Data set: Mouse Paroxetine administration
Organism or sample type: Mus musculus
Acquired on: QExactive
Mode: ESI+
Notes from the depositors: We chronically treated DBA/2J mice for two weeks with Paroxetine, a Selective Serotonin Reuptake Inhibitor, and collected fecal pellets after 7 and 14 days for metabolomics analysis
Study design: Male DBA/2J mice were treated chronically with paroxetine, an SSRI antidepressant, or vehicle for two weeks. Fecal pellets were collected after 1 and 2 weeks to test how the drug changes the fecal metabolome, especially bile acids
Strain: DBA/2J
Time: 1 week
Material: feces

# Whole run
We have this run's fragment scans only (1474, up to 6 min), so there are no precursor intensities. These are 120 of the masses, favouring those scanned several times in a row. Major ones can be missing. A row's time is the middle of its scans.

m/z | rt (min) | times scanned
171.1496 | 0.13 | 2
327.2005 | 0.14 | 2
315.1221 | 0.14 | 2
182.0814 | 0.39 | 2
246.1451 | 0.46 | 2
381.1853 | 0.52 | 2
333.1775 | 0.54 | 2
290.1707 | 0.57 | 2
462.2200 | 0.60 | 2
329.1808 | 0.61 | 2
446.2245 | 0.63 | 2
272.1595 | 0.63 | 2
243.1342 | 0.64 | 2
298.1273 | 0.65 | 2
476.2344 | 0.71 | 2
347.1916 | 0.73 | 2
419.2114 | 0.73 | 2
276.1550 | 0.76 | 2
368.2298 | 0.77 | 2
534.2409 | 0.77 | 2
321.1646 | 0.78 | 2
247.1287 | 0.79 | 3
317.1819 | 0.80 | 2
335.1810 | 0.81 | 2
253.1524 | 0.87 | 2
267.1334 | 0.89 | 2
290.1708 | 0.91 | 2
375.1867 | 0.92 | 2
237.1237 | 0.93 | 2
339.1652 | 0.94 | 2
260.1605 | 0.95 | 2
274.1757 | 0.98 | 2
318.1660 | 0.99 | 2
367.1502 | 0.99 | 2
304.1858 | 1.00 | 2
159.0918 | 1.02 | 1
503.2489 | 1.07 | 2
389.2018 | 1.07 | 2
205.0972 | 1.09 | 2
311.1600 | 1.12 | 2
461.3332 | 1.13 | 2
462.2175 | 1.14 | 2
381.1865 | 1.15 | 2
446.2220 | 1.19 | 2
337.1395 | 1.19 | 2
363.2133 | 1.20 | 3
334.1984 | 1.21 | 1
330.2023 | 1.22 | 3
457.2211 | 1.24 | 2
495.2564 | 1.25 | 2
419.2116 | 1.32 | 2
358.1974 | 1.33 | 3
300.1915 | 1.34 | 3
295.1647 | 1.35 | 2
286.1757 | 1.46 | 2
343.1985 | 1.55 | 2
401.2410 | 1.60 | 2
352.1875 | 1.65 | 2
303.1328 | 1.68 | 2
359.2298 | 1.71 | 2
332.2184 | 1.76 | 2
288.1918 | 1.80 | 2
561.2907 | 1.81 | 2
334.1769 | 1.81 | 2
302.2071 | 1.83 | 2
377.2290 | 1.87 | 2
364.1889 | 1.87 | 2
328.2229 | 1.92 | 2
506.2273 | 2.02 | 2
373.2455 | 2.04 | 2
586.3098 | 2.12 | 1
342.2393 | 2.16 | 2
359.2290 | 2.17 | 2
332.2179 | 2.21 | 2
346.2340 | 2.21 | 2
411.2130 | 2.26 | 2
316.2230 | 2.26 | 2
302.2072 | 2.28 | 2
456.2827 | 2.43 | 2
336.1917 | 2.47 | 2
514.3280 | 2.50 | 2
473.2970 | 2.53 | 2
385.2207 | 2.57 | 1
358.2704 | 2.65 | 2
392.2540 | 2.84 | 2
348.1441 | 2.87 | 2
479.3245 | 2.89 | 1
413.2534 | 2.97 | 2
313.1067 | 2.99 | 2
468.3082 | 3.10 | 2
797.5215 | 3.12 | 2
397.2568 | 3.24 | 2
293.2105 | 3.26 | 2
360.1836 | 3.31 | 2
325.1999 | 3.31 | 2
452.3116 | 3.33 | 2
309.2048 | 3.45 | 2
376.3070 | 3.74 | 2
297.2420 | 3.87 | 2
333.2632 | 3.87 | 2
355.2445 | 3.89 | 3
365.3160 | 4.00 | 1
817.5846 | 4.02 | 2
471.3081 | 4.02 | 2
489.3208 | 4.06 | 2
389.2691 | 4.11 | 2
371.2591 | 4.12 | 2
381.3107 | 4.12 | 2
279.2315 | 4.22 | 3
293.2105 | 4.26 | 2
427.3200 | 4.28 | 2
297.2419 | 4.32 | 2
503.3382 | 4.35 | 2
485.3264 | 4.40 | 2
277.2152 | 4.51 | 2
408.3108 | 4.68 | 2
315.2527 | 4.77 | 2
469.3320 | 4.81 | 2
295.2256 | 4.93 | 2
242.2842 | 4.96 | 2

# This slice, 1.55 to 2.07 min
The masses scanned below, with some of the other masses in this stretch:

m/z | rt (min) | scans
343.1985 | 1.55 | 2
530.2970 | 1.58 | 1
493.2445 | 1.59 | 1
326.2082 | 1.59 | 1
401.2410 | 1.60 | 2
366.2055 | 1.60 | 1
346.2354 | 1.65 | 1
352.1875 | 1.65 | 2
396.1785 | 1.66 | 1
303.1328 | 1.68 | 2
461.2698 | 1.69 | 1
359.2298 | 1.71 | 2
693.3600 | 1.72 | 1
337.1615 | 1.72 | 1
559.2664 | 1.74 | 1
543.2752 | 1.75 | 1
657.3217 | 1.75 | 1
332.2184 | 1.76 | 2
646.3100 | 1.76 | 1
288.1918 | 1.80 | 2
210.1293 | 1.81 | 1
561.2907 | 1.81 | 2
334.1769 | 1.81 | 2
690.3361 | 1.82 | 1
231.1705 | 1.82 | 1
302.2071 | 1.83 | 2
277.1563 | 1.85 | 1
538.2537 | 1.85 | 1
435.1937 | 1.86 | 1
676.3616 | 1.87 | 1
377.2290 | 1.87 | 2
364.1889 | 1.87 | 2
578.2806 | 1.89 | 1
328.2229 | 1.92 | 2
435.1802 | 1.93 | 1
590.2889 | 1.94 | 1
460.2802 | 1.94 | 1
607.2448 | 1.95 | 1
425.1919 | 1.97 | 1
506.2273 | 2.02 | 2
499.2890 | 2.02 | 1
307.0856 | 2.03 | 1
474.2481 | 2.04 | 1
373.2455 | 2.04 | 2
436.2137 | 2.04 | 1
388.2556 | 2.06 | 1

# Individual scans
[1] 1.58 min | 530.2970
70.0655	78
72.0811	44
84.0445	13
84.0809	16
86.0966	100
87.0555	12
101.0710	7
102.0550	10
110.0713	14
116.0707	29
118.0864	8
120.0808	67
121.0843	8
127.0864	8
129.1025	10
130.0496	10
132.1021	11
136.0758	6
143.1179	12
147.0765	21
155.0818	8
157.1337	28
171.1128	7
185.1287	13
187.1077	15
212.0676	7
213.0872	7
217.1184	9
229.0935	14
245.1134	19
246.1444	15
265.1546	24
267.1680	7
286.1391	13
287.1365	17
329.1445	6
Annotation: Fragments with one fitting formula: 147.0765 C5H11N2O3+, 130.0496 C5H8NO3+, 118.0864 C5H12NO2+, 116.0707 C5H10NO2+, 102.0550 C4H8NO2+, 101.0710 C4H9N2O+, 87.0555 C3H7N2O+, 86.0966 C5H12N+, 84.0809 C5H10N+, 84.0445 C4H6NO+, 72.0811 C4H10N+, 70.0655 C4H8N+. Often a marker: 86.0966 (leucine or isoleucine immonium), 84.0809 (lysine or pipecolate immonium), 70.0655 (proline immonium); isomers are possible.

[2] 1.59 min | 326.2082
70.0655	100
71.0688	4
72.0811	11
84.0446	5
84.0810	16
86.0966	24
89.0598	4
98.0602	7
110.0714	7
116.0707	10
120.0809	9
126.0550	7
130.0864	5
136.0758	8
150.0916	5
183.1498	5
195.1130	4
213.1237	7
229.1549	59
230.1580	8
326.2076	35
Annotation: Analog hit: diprotin A | CCC(C)C(N)C(=O)N1CCCC1C(=O)NC(C(=O)O)C(C)CC | [M+H]+ | delta -16.0313 | -CH4. That gives C16H27N3O4 ([M+H]+). Treat the relationship as a lead only.
Annotated peaks: 326.2076: C16H28N3O4+ (precursor); 229.1549: C11H21N2O3+ (C5H7NO lost); 213.1237: C10H17N2O3+; 195.1130: C10H15N2O2+; 183.1498: C10H19N2O+; 126.0550: C6H8NO2+; 116.0707: C5H10NO2+; 98.0602: C5H8NO+; 86.0966: C5H12N+; 84.0810: C5H10N+; 84.0446: C4H6NO+; 72.0811: C4H10N+; 70.0655: C4H8N+

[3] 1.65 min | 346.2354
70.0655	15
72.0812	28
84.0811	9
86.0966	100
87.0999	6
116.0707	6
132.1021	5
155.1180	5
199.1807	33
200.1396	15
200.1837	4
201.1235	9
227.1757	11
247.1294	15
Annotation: Likely formula C16H31N3O5 ([M+H]+, ion C16H32N3O5+). Confidence 0.96.
Annotated peaks: 247.1294: C10H19N2O5+ (C6H13N lost); 227.1757: C12H23N2O2+; 201.1235: C9H17N2O3+; 200.1396: C9H18N3O2+; 199.1807: C11H23N2O+; 155.1180: C8H15N2O+; 132.1021: C6H14NO2+; 116.0707: C5H10NO2+; 86.0966: C5H12N+; 84.0811: C5H10N+; 72.0812: C4H10N+; 70.0655: C4H8N+

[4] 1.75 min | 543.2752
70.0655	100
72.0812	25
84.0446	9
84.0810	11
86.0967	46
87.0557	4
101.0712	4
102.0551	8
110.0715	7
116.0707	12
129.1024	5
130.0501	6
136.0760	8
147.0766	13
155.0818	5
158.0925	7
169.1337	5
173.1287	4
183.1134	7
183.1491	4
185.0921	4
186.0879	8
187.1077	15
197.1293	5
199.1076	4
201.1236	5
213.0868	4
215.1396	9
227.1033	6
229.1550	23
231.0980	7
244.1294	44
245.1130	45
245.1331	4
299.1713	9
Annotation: Likely formula C23H38N6O9 ([M+H]+, ion C23H39N6O9+). Confidence 0.97. Likely class: Polypeptides.
Possible structures for C23H38N6O9 [M+H]+ (probability): CC(C)CC(NC(=O)C(C)NC(=O)C(N)CC(N)=O)C(=O)N1CCCC1C(=O)NC(CCC(=O)O)C(=O)O, p=0.11; other, p=0.89
Annotated peaks: 245.1130: C10H17N2O5+; 244.1294: C10H18N3O4+; 229.1550: C11H21N2O3+; 215.1396: C10H19N2O3+; 213.0868: C9H13N2O4+; 201.1236: C9H17N2O3+; 199.1076: C9H15N2O3+; 197.1293: C10H17N2O2+; 187.1077: C8H15N2O3+; 186.0879: C7H12N3O3+; 185.0921: C8H13N2O3+; 183.1491: C10H19N2O+; 183.1134: C9H15N2O2+; 173.1287: C8H17N2O2+; 169.1337: C9H17N2O+; 158.0925: C6H12N3O2+; 155.0818: C7H11N2O2+; 147.0766: C5H11N2O3+; 136.0760: C8H10NO+; 130.0501: C5H8NO3+; 129.1024: C6H13N2O+; 116.0707: C5H10NO2+; 110.0715: C5H8N3+; 102.0551: C4H8NO2+; 101.0712: C4H9N2O+; 87.0557: C3H7N2O+; 86.0967: C5H12N+; 84.0810: C5H10N+; 84.0446: C4H6NO+; 72.0812: C4H10N+; 70.0655: C4H8N+

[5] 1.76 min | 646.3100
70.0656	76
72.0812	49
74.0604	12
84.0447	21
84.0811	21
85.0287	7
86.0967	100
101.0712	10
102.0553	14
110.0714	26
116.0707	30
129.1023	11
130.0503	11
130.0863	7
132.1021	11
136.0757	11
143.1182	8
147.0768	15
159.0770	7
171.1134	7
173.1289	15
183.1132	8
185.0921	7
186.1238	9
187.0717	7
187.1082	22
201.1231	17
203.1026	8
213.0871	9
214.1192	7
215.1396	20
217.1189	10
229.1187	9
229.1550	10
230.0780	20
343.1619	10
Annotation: The ion is C26H44N7O12+. Confidence 0.92.
Annotated peaks: 229.1550: C11H21N2O3+; 215.1396: C10H19N2O3+; 214.1192: C9H16N3O3+; 203.1026: C8H15N2O4+; 201.1231: C9H17N2O3+; 187.1082: C8H15N2O3+; 186.1238: C8H16N3O2+; 185.0921: C8H13N2O3+; 183.1132: C9H15N2O2+; 173.1289: C8H17N2O2+; 171.1134: C8H15N2O2+; 159.0770: C6H11N2O3+; 147.0768: C5H11N2O3+; 143.1182: C7H15N2O+; 136.0757: C8H10NO+; 132.1021: C6H14NO2+; 130.0863: C6H12NO2+; 130.0503: C5H8NO3+; 129.1023: C6H13N2O+; 116.0707: C5H10NO2+; 110.0714: C5H8N3+; 102.0553: C4H8NO2+; 101.0712: C4H9N2O+; 86.0967: C5H12N+; 85.0287: C4H5O2+; 84.0811: C5H10N+; 84.0447: C4H6NO+; 74.0604: C3H8NO+; 72.0812: C4H10N+; 70.0656: C4H8N+

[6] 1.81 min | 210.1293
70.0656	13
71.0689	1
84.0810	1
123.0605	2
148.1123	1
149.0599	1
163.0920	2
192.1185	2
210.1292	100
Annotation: Likely formula C12H16FNO ([M+H]+, ion C12H17FNO+). Confidence 0.92.
Possible structures for C12H16FNO [M+H]+ (probability): [(3S,4R)-4-(4-fluorophenyl)piperidin-3-yl]methanol, OCC1CNCCC1c1ccc(F)cc1, p=0.18; other, p=0.82
Annotated peaks: 210.1292: C12H17FNO+ (precursor); 192.1185: C12H15FN+ (H2O lost); 163.0920: C11H12F+ (CH5NO lost); 123.0605: C8H8F+ (C4H9NO lost); 84.0810: C5H10N+; 70.0656: C4H8N+

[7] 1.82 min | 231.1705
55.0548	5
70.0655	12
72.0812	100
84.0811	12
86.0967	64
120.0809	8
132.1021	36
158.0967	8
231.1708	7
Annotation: Likely formula C11H22N2O3 ([M+H]+, ion C11H23N2O3+). Confidence 0.95.
Possible structures for C11H22N2O3 [M+H]+ (probability): Valylleucine, CC(C)CC(NC(=O)C(N)C(C)C)C(=O)O, p=0.08; ValylIsoleucine, CCC(C)C(NC(=O)C(N)C(C)C)C(=O)O, p=0.05; other, p=0.87
Annotated peaks: 231.1708: C11H23N2O3+ (precursor); 132.1021: C6H14NO2+ (C5H9NO lost); 86.0967: C5H12N+; 84.0811: C5H10N+; 72.0812: C4H10N+; 70.0655: C4H8N+; 55.0548: C4H7+

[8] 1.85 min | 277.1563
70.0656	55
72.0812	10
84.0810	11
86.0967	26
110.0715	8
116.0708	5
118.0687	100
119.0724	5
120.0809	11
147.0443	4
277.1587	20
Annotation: Level 3: related to the [M+H]+ ion of Met-Leu, CSCCC(N)C(=O)NC(CC(C)C)C(=O)O, with +CH2 (+14.0157 Da). So [M+H]+ of C12H24N2O3S. Most simply one more CH2 (methylated form or homolog), position undetermined. The scaffold is a hypothesis.
Annotated peaks: 277.1587: C12H25N2O3S+ (precursor); 118.0687: C5H12NS+; 116.0708: C5H10NO2+; 86.0967: C5H12N+; 84.0810: C5H10N+; 70.0656: C4H8N+

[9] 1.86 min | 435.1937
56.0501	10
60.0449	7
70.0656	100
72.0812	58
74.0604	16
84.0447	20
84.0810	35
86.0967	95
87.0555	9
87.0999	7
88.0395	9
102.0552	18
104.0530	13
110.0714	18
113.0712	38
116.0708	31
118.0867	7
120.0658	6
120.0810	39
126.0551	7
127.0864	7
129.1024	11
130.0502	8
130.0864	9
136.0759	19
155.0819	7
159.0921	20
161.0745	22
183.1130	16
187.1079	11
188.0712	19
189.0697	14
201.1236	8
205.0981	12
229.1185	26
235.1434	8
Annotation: Fragments with one fitting formula: 130.0502 C5H8NO3+, 118.0867 C5H12NO2+, 116.0708 C5H10NO2+, 113.0712 C5H9N2O+, 102.0552 C4H8NO2+, 88.0395 C3H6NO2+, 87.0555 C3H7N2O+, 86.0967 C5H12N+, 84.0810 C5H10N+, 84.0447 C4H6NO+, 74.0604 C3H8NO+, 72.0812 C4H10N+, 70.0656 C4H8N+, 60.0449 C2H6NO+, 56.0501 C3H6N+. Often a marker: 86.0967 (leucine or isoleucine immonium), 84.0810 (lysine or pipecolate immonium), 84.0447 (glutamate or glutamine fragment); isomers are possible. Formula candidates: C22H31N2O5S+, score 0.18.

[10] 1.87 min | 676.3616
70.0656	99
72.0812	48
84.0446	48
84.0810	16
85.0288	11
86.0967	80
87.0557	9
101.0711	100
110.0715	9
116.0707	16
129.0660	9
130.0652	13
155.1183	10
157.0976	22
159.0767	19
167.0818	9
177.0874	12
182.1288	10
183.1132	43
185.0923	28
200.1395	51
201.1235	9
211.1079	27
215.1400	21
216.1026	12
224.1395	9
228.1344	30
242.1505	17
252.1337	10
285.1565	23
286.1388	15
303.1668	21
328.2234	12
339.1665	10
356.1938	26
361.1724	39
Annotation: Fragments with one fitting formula: 130.0652 C9H8N+, 129.0660 C5H9N2O2+, 116.0707 C5H10NO2+, 101.0711 C4H9N2O+, 87.0557 C3H7N2O+, 86.0967 C5H12N+, 85.0288 C4H5O2+, 84.0810 C5H10N+, 84.0446 C4H6NO+, 72.0812 C4H10N+, 70.0656 C4H8N+. Often a marker: 86.0967 (leucine or isoleucine immonium), 84.0810 (lysine or pipecolate immonium), 84.0446 (glutamate or glutamine fragment); isomers are possible.

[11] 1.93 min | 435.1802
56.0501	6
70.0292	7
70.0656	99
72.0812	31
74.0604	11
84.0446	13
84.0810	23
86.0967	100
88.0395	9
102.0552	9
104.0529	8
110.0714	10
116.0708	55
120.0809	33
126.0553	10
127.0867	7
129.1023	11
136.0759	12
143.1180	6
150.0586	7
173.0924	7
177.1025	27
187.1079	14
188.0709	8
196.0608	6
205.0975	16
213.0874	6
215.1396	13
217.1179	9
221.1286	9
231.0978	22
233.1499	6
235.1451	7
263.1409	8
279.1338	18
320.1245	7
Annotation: Fragments with one fitting formula: 116.0708 C5H10NO2+, 102.0552 C4H8NO2+, 88.0395 C3H6NO2+, 86.0967 C5H12N+, 84.0810 C5H10N+, 84.0446 C4H6NO+, 74.0604 C3H8NO+, 72.0812 C4H10N+, 70.0656 C4H8N+, 70.0292 C3H4NO+, 56.0501 C3H6N+. Often a marker: 86.0967 (leucine or isoleucine immonium), 84.0810 (lysine or pipecolate immonium), 70.0656 (proline immonium); isomers are possible. Formula candidates: C18H31N2O8S+, score 0.08.

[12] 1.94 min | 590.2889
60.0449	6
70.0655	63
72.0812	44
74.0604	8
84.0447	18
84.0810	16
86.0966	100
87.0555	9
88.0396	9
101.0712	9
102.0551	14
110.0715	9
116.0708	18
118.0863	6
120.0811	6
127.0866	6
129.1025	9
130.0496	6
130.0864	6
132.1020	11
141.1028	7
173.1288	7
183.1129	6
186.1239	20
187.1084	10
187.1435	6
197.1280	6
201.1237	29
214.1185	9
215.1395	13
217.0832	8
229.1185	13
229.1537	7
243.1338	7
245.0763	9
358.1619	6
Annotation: Fragments with one fitting formula: 141.1028 C7H13N2O+, 130.0496 C5H8NO3+, 118.0863 C5H12NO2+, 116.0708 C5H10NO2+, 102.0551 C4H8NO2+, 101.0712 C4H9N2O+, 88.0396 C3H6NO2+, 87.0555 C3H7N2O+, 86.0966 C5H12N+, 84.0810 C5H10N+, 84.0447 C4H6NO+, 74.0604 C3H8NO+, 72.0812 C4H10N+, 70.0655 C4H8N+, 60.0449 C2H6NO+. Often a marker: 86.0966 (leucine or isoleucine immonium), 84.0810 (lysine or pipecolate immonium), 84.0447 (glutamate or glutamine fragment); isomers are possible.

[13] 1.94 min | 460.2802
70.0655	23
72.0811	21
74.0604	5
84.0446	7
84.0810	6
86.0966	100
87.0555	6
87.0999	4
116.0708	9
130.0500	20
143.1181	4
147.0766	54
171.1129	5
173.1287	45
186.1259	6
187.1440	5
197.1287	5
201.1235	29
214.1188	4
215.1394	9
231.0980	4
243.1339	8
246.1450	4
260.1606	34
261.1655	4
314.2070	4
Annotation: Likely formula C20H37N5O7 ([M+H]+, ion C20H38N5O7+). Confidence 0.98.
Annotated peaks: 314.2070: C15H28N3O4+; 260.1606: C11H22N3O4+; 246.1450: C10H20N3O4+; 243.1339: C11H19N2O4+; 231.0980: C9H15N2O5+; 215.1394: C10H19N2O3+; 214.1188: C9H16N3O3+; 201.1235: C9H17N2O3+; 197.1287: C10H17N2O2+; 187.1440: C9H19N2O2+; 173.1287: C8H17N2O2+; 171.1129: C8H15N2O2+; 147.0766: C5H11N2O3+; 143.1181: C7H15N2O+; 130.0500: C5H8NO3+; 116.0708: C5H10NO2+; 87.0555: C3H7N2O+; 86.0966: C5H12N+; 84.0810: C5H10N+; 84.0446: C4H6NO+; 74.0604: C3H8NO+; 72.0811: C4H10N+; 70.0655: C4H8N+

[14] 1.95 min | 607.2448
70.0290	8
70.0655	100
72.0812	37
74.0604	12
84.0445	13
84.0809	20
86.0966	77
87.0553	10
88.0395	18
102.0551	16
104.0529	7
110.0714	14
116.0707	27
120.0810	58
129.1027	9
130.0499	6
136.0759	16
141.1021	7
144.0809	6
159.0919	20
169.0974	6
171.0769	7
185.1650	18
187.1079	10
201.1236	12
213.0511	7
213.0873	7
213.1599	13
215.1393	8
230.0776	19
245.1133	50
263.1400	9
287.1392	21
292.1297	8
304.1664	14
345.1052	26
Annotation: Fragments with one fitting formula: 159.0919 C10H11N2+, 144.0809 C10H10N+, 130.0499 C5H8NO3+, 129.1027 C6H13N2O+, 116.0707 C5H10NO2+, 102.0551 C4H8NO2+, 88.0395 C3H6NO2+, 87.0553 C3H7N2O+, 86.0966 C5H12N+, 84.0809 C5H10N+, 84.0445 C4H6NO+, 74.0604 C3H8NO+, 72.0812 C4H10N+, 70.0655 C4H8N+, 70.0290 C3H4NO+. Often a marker: 159.0919 (tryptophan immonium), 86.0966 (leucine or isoleucine immonium), 84.0809 (lysine or pipecolate immonium); isomers are possible. Formula candidates: C24H39N4O14+, score 0.13.

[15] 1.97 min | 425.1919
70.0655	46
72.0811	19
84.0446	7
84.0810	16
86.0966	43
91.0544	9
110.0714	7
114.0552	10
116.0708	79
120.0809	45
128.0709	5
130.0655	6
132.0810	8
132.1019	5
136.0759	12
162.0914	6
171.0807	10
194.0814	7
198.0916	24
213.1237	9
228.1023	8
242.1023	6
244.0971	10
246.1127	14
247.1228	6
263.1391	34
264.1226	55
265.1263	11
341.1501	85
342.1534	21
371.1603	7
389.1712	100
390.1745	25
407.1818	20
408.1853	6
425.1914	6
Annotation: Likely formula C20H28N2O8 ([M+H]+, ion C20H29N2O8+). Confidence 0.94.
Possible structures for C20H28N2O8 [M+H]+ (probability): O=C(CNC(Cc1ccccc1)C(=O)N1CCCC1C(=O)O)C(O)C(O)C(O)CO (in silico), p=0.13; O=C(O)C1CCCN1C(=O)C(Cc1ccccc1)NCC1(O)OC(CO)C(O)C1O (in silico), p=0.04; other, p=0.83
Annotated peaks: 425.1914: C20H29N2O8+ (precursor); 407.1818: C20H27N2O7+ (H2O lost); 389.1712: C20H25N2O6+ (2 H2O lost); 371.1603: C20H23N2O5+ (3 H2O lost); 341.1501: C19H21N2O4+; 264.1226: C14H18NO4+; 263.1391: C14H19N2O3+; 247.1228: C17H15N2+; 246.1127: C14H16NO3+; 244.0971: C14H14NO3+; 242.1023: C11H16NO5+; 228.1023: C14H14NO2+; 213.1237: C10H17N2O3+; 198.0916: C13H12NO+; 194.0814: C10H12NO3+; 171.0807: C12H11O+; 162.0914: C10H12NO+; 136.0759: C8H10NO+; 132.1019: C6H14NO2+; 132.0810: C9H10N+; 130.0655: C9H8N+; 128.0709: C6H10NO2+; 116.0708: C5H10NO2+; 114.0552: C5H8NO2+; 91.0544: C7H7+; 86.0966: C5H12N+; 84.0810: C5H10N+; 84.0446: C4H6NO+; 72.0811: C4H10N+; 70.0655: C4H8N+

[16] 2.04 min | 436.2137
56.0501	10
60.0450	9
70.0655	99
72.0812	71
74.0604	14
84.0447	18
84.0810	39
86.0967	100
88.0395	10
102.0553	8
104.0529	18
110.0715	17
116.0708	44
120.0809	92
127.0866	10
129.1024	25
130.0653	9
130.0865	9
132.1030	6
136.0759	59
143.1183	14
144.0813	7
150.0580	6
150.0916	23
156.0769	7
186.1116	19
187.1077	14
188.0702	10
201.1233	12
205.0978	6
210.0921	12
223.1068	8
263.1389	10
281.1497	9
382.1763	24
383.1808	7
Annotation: Fragments with one fitting formula: 144.0813 C10H10N+, 143.1183 C7H15N2O+, 132.1030 C6H14NO2+, 130.0653 C9H8N+, 116.0708 C5H10NO2+, 102.0553 C4H8NO2+, 88.0395 C3H6NO2+, 86.0967 C5H12N+, 84.0810 C5H10N+, 84.0447 C4H6NO+, 74.0604 C3H8NO+, 72.0812 C4H10N+, 70.0655 C4H8N+, 60.0450 C2H6NO+, 56.0501 C3H6N+. Often a marker: 86.0967 (leucine or isoleucine immonium), 84.0810 (lysine or pipecolate immonium), 84.0447 (glutamate or glutamine fragment); isomers are possible.

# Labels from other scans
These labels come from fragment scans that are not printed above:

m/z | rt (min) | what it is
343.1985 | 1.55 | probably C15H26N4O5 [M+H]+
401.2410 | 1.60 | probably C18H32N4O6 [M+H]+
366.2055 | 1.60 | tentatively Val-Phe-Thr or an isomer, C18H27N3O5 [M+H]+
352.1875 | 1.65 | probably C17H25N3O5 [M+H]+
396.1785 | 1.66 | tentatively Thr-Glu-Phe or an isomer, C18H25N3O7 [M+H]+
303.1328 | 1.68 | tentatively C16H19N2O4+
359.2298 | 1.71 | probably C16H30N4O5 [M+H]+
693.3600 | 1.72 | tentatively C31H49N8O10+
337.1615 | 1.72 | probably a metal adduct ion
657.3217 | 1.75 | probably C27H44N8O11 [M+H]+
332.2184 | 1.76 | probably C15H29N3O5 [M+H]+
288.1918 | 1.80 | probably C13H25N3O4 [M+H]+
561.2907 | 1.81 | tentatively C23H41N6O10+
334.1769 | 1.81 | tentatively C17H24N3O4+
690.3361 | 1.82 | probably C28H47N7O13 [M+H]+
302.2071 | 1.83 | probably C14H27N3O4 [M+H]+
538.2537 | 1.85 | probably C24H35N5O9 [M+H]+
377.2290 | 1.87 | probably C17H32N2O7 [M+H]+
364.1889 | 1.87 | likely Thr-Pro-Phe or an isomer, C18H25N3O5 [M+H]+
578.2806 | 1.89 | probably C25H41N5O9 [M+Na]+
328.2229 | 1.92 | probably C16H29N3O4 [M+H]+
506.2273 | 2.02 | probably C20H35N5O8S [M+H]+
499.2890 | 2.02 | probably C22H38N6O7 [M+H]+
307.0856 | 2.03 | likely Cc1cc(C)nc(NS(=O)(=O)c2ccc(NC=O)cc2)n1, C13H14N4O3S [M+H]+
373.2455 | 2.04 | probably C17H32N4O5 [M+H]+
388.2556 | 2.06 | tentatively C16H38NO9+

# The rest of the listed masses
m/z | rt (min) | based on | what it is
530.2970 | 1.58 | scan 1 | unknown
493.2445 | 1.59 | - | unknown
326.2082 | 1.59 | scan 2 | probably C16H27N3O4 [M+H]+
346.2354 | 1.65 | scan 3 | probably C16H31N3O5 [M+H]+
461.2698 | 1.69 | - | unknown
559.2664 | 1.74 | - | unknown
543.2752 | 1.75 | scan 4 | probably C23H38N6O9 [M+H]+
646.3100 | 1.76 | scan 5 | C26H44N7O12+
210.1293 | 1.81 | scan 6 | probably C12H16FNO [M+H]+
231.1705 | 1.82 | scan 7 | probably C11H22N2O3 [M+H]+
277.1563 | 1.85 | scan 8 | probably C12H24N2O3S [M+H]+
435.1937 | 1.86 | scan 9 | unknown
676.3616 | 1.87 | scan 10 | unknown
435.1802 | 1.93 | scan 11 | unknown
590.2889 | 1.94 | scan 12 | unknown
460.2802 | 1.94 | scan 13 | probably C20H37N5O7 [M+H]+
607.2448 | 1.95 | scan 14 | unknown
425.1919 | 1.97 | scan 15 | probably C20H28N2O8 [M+H]+
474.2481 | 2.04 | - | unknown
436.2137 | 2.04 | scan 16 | unknown